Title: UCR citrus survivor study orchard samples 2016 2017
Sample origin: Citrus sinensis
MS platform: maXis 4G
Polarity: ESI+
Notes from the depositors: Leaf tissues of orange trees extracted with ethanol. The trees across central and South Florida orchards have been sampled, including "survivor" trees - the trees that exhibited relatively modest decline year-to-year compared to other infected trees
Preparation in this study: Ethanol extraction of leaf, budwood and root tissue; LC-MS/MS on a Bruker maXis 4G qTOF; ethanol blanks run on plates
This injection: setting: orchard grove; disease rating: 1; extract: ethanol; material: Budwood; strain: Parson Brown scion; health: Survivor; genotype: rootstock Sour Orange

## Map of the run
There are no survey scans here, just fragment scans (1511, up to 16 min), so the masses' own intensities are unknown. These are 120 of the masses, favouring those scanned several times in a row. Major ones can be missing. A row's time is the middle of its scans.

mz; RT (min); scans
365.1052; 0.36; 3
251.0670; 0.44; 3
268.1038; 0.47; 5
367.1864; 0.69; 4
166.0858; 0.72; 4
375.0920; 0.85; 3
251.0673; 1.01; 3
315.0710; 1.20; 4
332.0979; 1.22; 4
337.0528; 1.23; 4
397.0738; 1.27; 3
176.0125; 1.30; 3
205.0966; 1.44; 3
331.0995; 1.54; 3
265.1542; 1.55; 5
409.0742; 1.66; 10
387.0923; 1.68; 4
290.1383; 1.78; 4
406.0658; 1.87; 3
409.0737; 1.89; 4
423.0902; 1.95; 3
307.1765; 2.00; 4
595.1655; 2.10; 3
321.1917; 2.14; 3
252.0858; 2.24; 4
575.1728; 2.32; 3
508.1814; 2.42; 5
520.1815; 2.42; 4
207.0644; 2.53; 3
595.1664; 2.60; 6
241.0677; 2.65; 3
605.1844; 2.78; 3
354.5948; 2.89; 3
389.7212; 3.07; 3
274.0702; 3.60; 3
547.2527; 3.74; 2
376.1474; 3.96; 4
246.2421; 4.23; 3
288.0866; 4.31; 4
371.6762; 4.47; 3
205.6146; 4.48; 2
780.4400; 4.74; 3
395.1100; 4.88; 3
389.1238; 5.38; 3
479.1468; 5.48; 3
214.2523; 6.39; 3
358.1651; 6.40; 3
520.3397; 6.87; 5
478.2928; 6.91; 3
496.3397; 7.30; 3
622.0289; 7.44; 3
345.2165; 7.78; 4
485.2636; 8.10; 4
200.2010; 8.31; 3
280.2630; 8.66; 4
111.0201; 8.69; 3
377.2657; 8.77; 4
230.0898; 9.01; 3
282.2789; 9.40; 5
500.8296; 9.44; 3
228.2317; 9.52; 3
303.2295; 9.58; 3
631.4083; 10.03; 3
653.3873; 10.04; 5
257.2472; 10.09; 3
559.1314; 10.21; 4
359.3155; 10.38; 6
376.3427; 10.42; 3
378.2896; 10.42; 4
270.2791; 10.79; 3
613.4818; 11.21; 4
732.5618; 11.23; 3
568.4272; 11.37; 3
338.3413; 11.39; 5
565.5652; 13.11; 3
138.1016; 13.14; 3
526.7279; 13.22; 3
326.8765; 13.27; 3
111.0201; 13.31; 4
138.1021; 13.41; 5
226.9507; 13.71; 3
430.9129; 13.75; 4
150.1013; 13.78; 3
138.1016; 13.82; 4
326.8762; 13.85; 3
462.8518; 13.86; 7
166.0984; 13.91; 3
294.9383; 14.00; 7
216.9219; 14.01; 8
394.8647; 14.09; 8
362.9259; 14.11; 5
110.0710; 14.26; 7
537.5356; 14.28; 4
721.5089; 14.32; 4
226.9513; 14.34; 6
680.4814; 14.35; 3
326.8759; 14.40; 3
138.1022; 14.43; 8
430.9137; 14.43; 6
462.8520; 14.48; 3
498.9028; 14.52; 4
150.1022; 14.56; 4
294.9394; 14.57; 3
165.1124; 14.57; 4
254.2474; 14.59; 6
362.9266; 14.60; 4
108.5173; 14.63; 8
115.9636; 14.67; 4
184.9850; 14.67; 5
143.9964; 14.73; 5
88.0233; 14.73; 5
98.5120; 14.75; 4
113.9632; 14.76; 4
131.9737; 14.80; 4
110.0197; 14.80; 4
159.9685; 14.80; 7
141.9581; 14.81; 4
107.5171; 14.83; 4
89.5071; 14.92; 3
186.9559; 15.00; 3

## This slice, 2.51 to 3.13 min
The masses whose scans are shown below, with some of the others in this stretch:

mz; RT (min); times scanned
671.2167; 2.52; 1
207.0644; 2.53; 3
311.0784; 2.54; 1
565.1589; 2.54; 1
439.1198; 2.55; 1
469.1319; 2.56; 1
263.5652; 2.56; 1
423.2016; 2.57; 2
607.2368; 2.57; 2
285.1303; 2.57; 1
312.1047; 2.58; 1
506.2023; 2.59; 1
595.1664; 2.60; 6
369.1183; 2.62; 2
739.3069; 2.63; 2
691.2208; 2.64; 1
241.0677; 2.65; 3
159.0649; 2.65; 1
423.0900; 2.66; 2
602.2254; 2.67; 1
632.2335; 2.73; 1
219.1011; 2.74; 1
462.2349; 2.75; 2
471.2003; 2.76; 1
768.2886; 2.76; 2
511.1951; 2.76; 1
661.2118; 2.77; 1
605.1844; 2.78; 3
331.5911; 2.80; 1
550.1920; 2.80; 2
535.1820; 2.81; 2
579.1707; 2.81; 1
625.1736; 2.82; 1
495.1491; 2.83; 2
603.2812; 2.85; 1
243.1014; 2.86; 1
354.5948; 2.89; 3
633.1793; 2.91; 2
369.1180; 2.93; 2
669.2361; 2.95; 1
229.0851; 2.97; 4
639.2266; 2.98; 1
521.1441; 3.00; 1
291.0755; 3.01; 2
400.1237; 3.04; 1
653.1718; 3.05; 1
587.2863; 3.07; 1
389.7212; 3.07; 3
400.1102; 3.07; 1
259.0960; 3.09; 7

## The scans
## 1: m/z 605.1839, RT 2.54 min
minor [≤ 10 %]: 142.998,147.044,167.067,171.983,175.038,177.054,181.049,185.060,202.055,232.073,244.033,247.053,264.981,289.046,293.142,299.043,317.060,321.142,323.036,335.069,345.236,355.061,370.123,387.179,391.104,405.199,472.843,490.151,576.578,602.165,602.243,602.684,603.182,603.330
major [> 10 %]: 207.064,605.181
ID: Tentative composition C27H34NaO14+. Confidence 0.84.
Structure candidates for C27H34O14 [M+Na]+, most likely first: COc1cc(C(OC(=O)C=Cc2cc(OC)c(O)c(OC)c2)C(O)CO)ccc1OC1OC(CO)C(O)C(O)C1O 0.15; not listed 0.85
Assigned peaks: 142.998 = C5H3O5+; 147.044 = C9H7O2+; 167.067 = C7H12NaO3+; 175.038 = C10H7O3+; 177.054 = C10H9O3+; 181.049 = C9H9O4+; 185.060 = C12H9O2+; 207.064 = C11H11O4+; 289.046 = C16H10NaO4+; 355.061 = C13H16NaO10+; 605.181 = C27H34NaO14+ (precursor)

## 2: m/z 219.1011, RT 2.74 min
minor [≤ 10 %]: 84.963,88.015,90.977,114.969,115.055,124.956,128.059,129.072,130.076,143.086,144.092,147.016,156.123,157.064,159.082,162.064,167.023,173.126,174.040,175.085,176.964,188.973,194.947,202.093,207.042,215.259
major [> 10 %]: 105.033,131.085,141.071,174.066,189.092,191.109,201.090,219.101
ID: Ion formula C13H15O3+; adduct and structure open.

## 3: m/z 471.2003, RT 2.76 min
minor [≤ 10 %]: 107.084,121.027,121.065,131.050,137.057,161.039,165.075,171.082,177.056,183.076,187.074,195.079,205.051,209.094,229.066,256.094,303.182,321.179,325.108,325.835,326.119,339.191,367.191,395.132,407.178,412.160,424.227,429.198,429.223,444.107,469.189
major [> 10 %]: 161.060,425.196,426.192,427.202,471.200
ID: [M+H]+ of C26H30O8; best candidate, uncertain: Limonin, CC1(C)OC2CC(=O)OCC23C1CC(=O)C1(C)C3CCC2(C)C(c3ccoc3)OC(=O)C3OC321. Confidence 0.57.
Structure candidates for C26H30O8 [M+H]+, most likely first: Limonin, CC1(C)OC2CC(=O)OCC23C1CC(=O)C1(C)C3CCC2(C)C(c3ccoc3)OC(=O)C3OC321 0.57; CC1(C)OC2CC(=O)OCC23C1CC(=O)C1(C)C3CCC2(C)C(c3ccco3)OC(=O)C3OC321 0.04; not listed 0.39
Assigned peaks: 121.065 = C8H9O+; 131.050 = C9H7O+; 161.060 = C10H9O2+; 165.075 = C6H13O5+; 177.056 = C10H9O3+; 187.074 = C12H11O2+; 195.079 = C14H11O+; 205.051 = C11H9O4+; 209.094 = C15H13O+; 229.066 = C17H9O+; 325.108 = C19H17O5+; 367.191 = C23H27O4+; 425.196 = C25H29O6+ (CH2O2 lost); 471.200 = C26H31O8+ (precursor)

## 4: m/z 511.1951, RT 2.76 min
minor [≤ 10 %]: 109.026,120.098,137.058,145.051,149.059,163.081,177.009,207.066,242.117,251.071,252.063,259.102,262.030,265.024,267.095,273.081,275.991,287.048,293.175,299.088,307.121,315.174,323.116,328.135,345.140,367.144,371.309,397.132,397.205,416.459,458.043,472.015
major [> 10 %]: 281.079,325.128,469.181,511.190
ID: Likely formula C26H32O9 ([M+Na]+, ion C26H32NaO9+). Another ion of the same compound would help confirm this. Confidence 0.85.
Assigned peaks: 109.026 = C4H6NaO2+; 149.059 = C9H9O2+; 207.066 = C11H11O4+; 259.102 = C8H19O9+; 293.175 = C17H25O4+; 469.181 = C24H30NaO8+ (C2H2O lost); 511.190 = C26H32NaO9+ (precursor)

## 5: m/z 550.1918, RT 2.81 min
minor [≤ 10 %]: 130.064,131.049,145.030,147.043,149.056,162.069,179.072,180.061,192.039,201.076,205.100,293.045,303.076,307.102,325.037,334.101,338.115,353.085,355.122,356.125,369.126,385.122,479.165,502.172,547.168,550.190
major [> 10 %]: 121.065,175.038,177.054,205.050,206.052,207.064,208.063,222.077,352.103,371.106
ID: Likely formula C26H31NO12 ([M+H]+, ion C26H32NO12+). Confidence 0.88.
Structure candidates for C26H31NO12 [M+H]+, most likely first: COc1cc(C(O)C(CO)Oc2c(OC)cc(C=CC(=O)NC(CCC(=O)O)C(=O)O)cc2OC)ccc1O (in silico) 0.15; not listed 0.85
Assigned peaks: 121.065 = C8H9O+; 130.064 = C9H8N+; 131.049 = C9H7O+; 147.043 = C9H7O2+; 175.038 = C10H7O3+; 177.054 = C10H9O3+; 201.076 = C9H13O5+; 205.050 = C11H9O4+; 205.100 = C16H13+; 207.064 = C11H11O4+; 222.077 = C11H12NO4+; 293.045 = C17H9O5+; 307.102 = C12H19O9+; 325.037 = C10H13O12+; 338.115 = C23H16NO2+; 352.103 = C16H18NO8+; 353.085 = C16H17O9+; 355.122 = C13H23O11+; 502.172 = C25H28NO10+ (CH4O2 lost); 550.190 = C26H32NO12+ (precursor)

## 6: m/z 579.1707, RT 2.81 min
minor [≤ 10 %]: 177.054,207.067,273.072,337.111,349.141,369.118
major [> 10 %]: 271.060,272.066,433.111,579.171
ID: [M+H]+ of C27H30O14; a weak lead is Isorhoifolin, CC1OC(OCC2OC(Oc3cc(O)c4c(=O)cc(-c5ccc(O)cc5)oc4c3)C(O)C(O)C2O)C(O)C(O)C1O or something close to it. Confidence 0.64.
Assigned peaks: 177.054 = C10H9O3+; 271.060 = C15H11O5+; 349.141 = C22H21O4+; 433.111 = C21H21O10+; 579.171 = C27H31O14+ (precursor)

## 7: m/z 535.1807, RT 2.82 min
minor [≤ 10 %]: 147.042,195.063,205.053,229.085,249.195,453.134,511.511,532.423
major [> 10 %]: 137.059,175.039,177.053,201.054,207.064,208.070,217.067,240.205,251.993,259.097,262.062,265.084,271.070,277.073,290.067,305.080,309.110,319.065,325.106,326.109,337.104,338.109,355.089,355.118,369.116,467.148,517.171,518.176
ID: [M+H]+ of C26H30O12; a weak lead is Aegineoside, COc1cc(C2Oc3c(OC)cc(C=CC(=O)O)cc3C2CO)ccc1OC1OC(CO)C(O)C(O)C1O or something close to it. Confidence 0.51.
Structure candidates for C26H30O12 [M+H]+, most likely first: Aegineoside, COc1cc(C2Oc3c(OC)cc(C=CC(=O)O)cc3C2CO)ccc1OC1OC(CO)C(O)C(O)C1O 0.31; COc1cc(C2Oc3c(OC)cc(C=CC(=O)OC4OC(CO)C(O)C(O)C4O)cc3C2CO)ccc1O (in silico) 0.05; COc1cc(C2Oc3c(OC)cc(C=CC(=O)O)cc3C2COC2OC(CO)C(O)C(O)C2O)ccc1O (in silico) 0.03; not listed 0.61
Assigned peaks: 137.059 = C8H9O2+; 147.042 = C9H7O2+; 175.039 = C10H7O3+; 177.053 = C10H9O3+; 201.054 = C12H9O3+; 207.064 = C11H11O4+; 229.085 = C14H13O3+; 259.097 = C15H15O4+; 265.084 = C17H13O3+; 309.110 = C19H17O4+; 319.065 = C12H15O10+; 325.106 = C19H17O5+; 337.104 = C20H17O5+; 355.089 = C12H19O12+; 355.118 = C20H19O6+; 369.116 = C17H21O9+; 517.171 = C26H29O11+ (H2O lost)

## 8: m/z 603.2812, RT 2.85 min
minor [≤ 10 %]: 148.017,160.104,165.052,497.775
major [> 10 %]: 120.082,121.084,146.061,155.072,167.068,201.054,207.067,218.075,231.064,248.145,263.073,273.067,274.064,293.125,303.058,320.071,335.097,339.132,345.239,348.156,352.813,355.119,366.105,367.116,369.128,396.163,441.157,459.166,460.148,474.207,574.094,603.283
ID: Likely formula C33H38N4O7 ([M+H]+, ion C33H39N4O7+). A better scan would help confirm this. Confidence 0.76.
Assigned peaks: 146.061 = C9H8NO+; 201.054 = C12H9O3+; 207.067 = C12H7N4+; 218.075 = C7H12N3O5+; 293.125 = C13H17N4O4+; 335.097 = C14H15N4O6+; 460.148 = C25H22N3O6+; 474.207 = C32H28NO3+; 603.283 = C33H39N4O7+ (precursor)

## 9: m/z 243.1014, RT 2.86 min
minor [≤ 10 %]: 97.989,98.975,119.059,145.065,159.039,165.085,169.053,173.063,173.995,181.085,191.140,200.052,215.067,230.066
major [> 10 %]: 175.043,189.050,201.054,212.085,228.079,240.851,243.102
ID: Ion formula C15H15O3+; adduct and structure open.

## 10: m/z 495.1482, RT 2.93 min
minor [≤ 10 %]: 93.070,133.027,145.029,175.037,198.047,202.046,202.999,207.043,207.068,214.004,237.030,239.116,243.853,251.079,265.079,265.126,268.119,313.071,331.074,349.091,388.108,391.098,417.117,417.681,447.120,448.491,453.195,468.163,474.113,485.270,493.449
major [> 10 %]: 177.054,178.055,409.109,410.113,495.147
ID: Likely formula C21H28O12 ([M+Na]+, ion C21H28NaO12+). A better scan would help confirm this. Confidence 0.90.
Structure candidates for C21H28O12 [M+Na]+, most likely first: COc1cc(C=CC(=O)OCC2OC(OC(C)(C)C(=O)O)C(O)C(O)C2O)cc(OC)c1O 0.45; not listed 0.55
Assigned peaks: 93.070 = C7H9+; 145.029 = C9H5O2+; 175.037 = C8H8NaO3+; 177.054 = C10H9O3+; 265.126 = C11H21O7+; 391.098 = C17H20NaO9+; 495.147 = C21H28NaO12+ (precursor)

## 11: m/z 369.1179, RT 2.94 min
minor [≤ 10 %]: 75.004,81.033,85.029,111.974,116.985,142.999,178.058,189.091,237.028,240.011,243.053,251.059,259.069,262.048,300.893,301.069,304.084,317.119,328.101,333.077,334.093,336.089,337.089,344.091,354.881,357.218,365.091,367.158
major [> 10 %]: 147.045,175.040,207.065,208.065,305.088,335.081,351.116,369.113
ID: Likely formula C17H20O9 ([M+H]+, ion C17H21O9+). Confidence 0.81.
Assigned peaks: 81.033 = C5H5O+; 85.029 = C4H5O2+; 175.040 = C10H7O3+; 189.091 = C12H13O2+; 207.065 = C11H11O4+; 301.069 = C16H13O6+; 305.088 = C12H17O9+ (C5H4 lost); 337.089 = C16H17O8+ (CH4O lost); 369.113 = C17H21O9+ (precursor)

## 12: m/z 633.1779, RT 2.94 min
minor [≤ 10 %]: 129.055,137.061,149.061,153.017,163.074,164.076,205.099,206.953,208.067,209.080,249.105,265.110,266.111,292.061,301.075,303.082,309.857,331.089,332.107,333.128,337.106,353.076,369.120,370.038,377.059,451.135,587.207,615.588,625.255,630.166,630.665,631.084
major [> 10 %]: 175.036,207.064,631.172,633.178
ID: Tentative composition C28H34NaO15+. Confidence 0.59.
Assigned peaks: 129.055 = C6H9O3+; 137.061 = C8H9O2+; 153.017 = C7H5O4+; 175.036 = C8H8NaO3+; 209.080 = C11H13O4+; 301.075 = C9H17O11+; 331.089 = C10H19O12+; 369.120 = C17H21O9+; 377.059 = C10H17O15+; 633.178 = C28H34NaO15+ (precursor)

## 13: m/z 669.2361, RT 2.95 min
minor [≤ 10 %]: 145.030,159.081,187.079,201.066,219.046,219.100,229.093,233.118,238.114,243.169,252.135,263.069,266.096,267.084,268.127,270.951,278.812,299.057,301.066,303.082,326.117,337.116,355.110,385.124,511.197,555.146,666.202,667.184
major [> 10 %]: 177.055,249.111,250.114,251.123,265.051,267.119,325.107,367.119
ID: Likely formula C31H40O16 ([M+H]+, ion C31H41O16+). A better scan would help confirm this. Confidence 0.70.
Assigned peaks: 159.081 = C11H11O+; 177.055 = C10H9O3+; 219.100 = C13H15O3+; 229.093 = C7H17O8+; 233.118 = C14H17O3+; 249.111 = C14H17O4+; 263.069 = C17H11O3+; 265.051 = C16H9O4+; 267.084 = C13H15O6+; 267.119 = C21H15+; 325.107 = C19H17O5+; 355.110 = C27H15O+; 367.119 = C21H19O6+; 555.146 = C28H27O12+

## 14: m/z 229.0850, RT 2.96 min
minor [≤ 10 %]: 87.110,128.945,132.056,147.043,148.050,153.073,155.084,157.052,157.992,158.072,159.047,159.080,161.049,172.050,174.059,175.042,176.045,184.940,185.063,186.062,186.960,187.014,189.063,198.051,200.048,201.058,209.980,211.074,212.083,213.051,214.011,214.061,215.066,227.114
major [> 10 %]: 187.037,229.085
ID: Ion formula C14H13O3+; adduct and structure open.

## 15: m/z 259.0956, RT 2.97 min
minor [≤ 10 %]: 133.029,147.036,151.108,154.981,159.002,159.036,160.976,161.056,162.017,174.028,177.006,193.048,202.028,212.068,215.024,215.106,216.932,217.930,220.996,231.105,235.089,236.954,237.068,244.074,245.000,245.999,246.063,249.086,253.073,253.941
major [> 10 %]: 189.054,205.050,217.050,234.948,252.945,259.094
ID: Tentative composition C15H15O4+.

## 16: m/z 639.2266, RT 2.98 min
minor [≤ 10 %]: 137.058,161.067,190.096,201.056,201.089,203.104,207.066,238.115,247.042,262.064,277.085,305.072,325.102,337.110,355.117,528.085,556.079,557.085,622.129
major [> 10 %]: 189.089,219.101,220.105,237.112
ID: Likely formula C30H38O15 ([M+H]+, ion C30H39O15+). Confidence 0.80. Likely class: Lignan glycosides.
Assigned peaks: 201.056 = C12H9O3+; 201.089 = C13H13O2+; 207.066 = C11H11O4+; 219.101 = C13H15O3+; 237.112 = C13H17O4+; 277.085 = C18H13O3+; 337.110 = C13H21O10+; 355.117 = C20H19O6+

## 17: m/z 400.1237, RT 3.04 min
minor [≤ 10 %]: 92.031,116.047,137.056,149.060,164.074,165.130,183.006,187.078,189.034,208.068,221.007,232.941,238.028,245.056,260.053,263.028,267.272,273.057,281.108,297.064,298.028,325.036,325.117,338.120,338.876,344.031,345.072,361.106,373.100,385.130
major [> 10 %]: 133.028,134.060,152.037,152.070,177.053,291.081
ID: Likely formula C17H21NO10 ([M+H]+, ion C17H22NO10+). A better scan would help confirm this. Confidence 0.90.
Structure candidates for C17H21NO10 [M+H]+, most likely first: CNc1ccccc1C(=O)OC1OC(COC(=O)CC(=O)O)C(O)C(O)C1O (in silico) 0.12; not listed 0.88
Assigned peaks: 133.028 = C8H5O2+; 134.060 = C8H8NO+; 149.060 = C9H9O2+; 152.070 = C8H10NO2+; 177.053 = C10H9O3+

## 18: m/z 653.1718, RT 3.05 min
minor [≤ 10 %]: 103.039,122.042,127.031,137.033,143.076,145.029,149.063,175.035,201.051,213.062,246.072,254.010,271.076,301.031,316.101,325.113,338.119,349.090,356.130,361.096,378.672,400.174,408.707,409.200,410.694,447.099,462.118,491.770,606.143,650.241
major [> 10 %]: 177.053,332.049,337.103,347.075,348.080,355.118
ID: Tentative composition C29H33O17+. Confidence 0.60.
Structure candidates for C29H32O17 [M+H]+, most likely first: COc1cc(-c2oc3c(OC)c(O)cc(O)c3c(=O)c2OC2OC(COC(=O)CC(C)(O)CC(=O)O)C(O)C(O)C2O)ccc1O 0.15; not listed 0.85
Assigned peaks: 103.039 = C4H7O3+; 145.029 = C9H5O2+; 177.053 = C10H9O3+; 213.062 = C6H13O8+; 271.076 = C19H11O2+; 325.113 = C12H21O10+; 347.075 = C17H15O8+; 349.090 = C17H17O8+; 355.118 = C20H19O6+; 409.200 = C25H29O5+

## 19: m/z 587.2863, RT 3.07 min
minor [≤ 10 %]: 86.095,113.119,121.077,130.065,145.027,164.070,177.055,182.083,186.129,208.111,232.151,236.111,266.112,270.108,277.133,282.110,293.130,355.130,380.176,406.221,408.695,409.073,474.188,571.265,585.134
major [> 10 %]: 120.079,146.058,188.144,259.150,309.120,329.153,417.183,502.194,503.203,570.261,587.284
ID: Likely formula C33H38N4O6 ([M+H]+, ion C33H39N4O6+). Confidence 0.83. Likely class: Carboxylic acids and derivatives.
Assigned peaks: 86.095 = C5H12N+; 120.079 = C8H10N+; 121.077 = C7H9N2+; 130.065 = C9H8N+; 164.070 = C9H10NO2+; 177.055 = C10H9O3+; 186.129 = C13H16N+; 188.144 = C13H18N+; 208.111 = C15H14N+; 259.150 = C20H19+; 266.112 = C12H16N3O4+; 270.108 = C11H16N3O5+; 277.133 = C18H17N2O+; 309.120 = C13H17N4O5+; 329.153 = C23H21O2+; 380.176 = C25H22N3O+; 406.221 = C22H32NO6+; 474.188 = C28H28NO6+; 502.194 = C28H28N3O6+ (C5H11N lost); 570.261 = C33H36N3O6+ (NH3 lost); 587.284 = C33H39N4O6+ (precursor)

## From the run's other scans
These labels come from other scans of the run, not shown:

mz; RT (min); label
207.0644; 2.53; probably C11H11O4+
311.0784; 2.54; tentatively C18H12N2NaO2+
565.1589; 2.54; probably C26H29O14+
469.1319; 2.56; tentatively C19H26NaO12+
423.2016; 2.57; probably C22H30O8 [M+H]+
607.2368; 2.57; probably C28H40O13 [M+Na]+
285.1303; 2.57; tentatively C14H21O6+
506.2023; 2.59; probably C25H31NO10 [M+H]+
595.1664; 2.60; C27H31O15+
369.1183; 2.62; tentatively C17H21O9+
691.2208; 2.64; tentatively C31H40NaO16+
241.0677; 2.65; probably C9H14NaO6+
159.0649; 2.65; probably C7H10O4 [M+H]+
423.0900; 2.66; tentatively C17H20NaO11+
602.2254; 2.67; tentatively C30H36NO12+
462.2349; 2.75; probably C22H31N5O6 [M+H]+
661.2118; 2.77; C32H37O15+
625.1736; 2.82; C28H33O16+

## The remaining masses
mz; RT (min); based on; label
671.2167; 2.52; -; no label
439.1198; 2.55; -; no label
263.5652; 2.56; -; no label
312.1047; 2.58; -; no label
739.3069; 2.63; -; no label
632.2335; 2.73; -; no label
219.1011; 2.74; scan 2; probably C13H15O3+
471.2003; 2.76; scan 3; tentatively Limonin, C26H30O8 [M+H]+
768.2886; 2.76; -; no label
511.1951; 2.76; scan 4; probably C26H32O9 [M+Na]+
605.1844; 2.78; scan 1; tentatively C27H34NaO14+
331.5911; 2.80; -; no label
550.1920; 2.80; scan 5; probably C26H31NO12 [M+H]+
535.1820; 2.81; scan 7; tentatively Aegineoside or an isomer, C26H30O12 [M+H]+
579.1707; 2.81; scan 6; tentatively Isorhoifolin or an isomer, C27H30O14 [M+H]+
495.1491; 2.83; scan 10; probably C21H28O12 [M+Na]+
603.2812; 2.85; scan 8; probably C33H38N4O7 [M+H]+
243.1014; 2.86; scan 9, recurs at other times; probably C15H15O3+ (perhaps background, or a peak's tail)
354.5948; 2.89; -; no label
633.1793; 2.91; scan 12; tentatively C28H34NaO15+
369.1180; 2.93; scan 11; probably C17H20O9 [M+H]+
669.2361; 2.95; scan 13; probably C31H40O16 [M+H]+
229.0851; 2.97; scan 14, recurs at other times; probably C14H13O3+ (perhaps background, or a peak's tail)
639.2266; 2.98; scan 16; probably C30H38O15 [M+H]+
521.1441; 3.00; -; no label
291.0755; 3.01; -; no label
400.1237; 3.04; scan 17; probably C17H21NO10 [M+H]+
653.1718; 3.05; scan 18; tentatively C29H33O17+
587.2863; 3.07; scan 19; probably C33H38N4O6 [M+H]+
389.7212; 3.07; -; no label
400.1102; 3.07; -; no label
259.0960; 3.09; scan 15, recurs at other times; tentatively C15H15O4+ (perhaps background, or a peak's tail)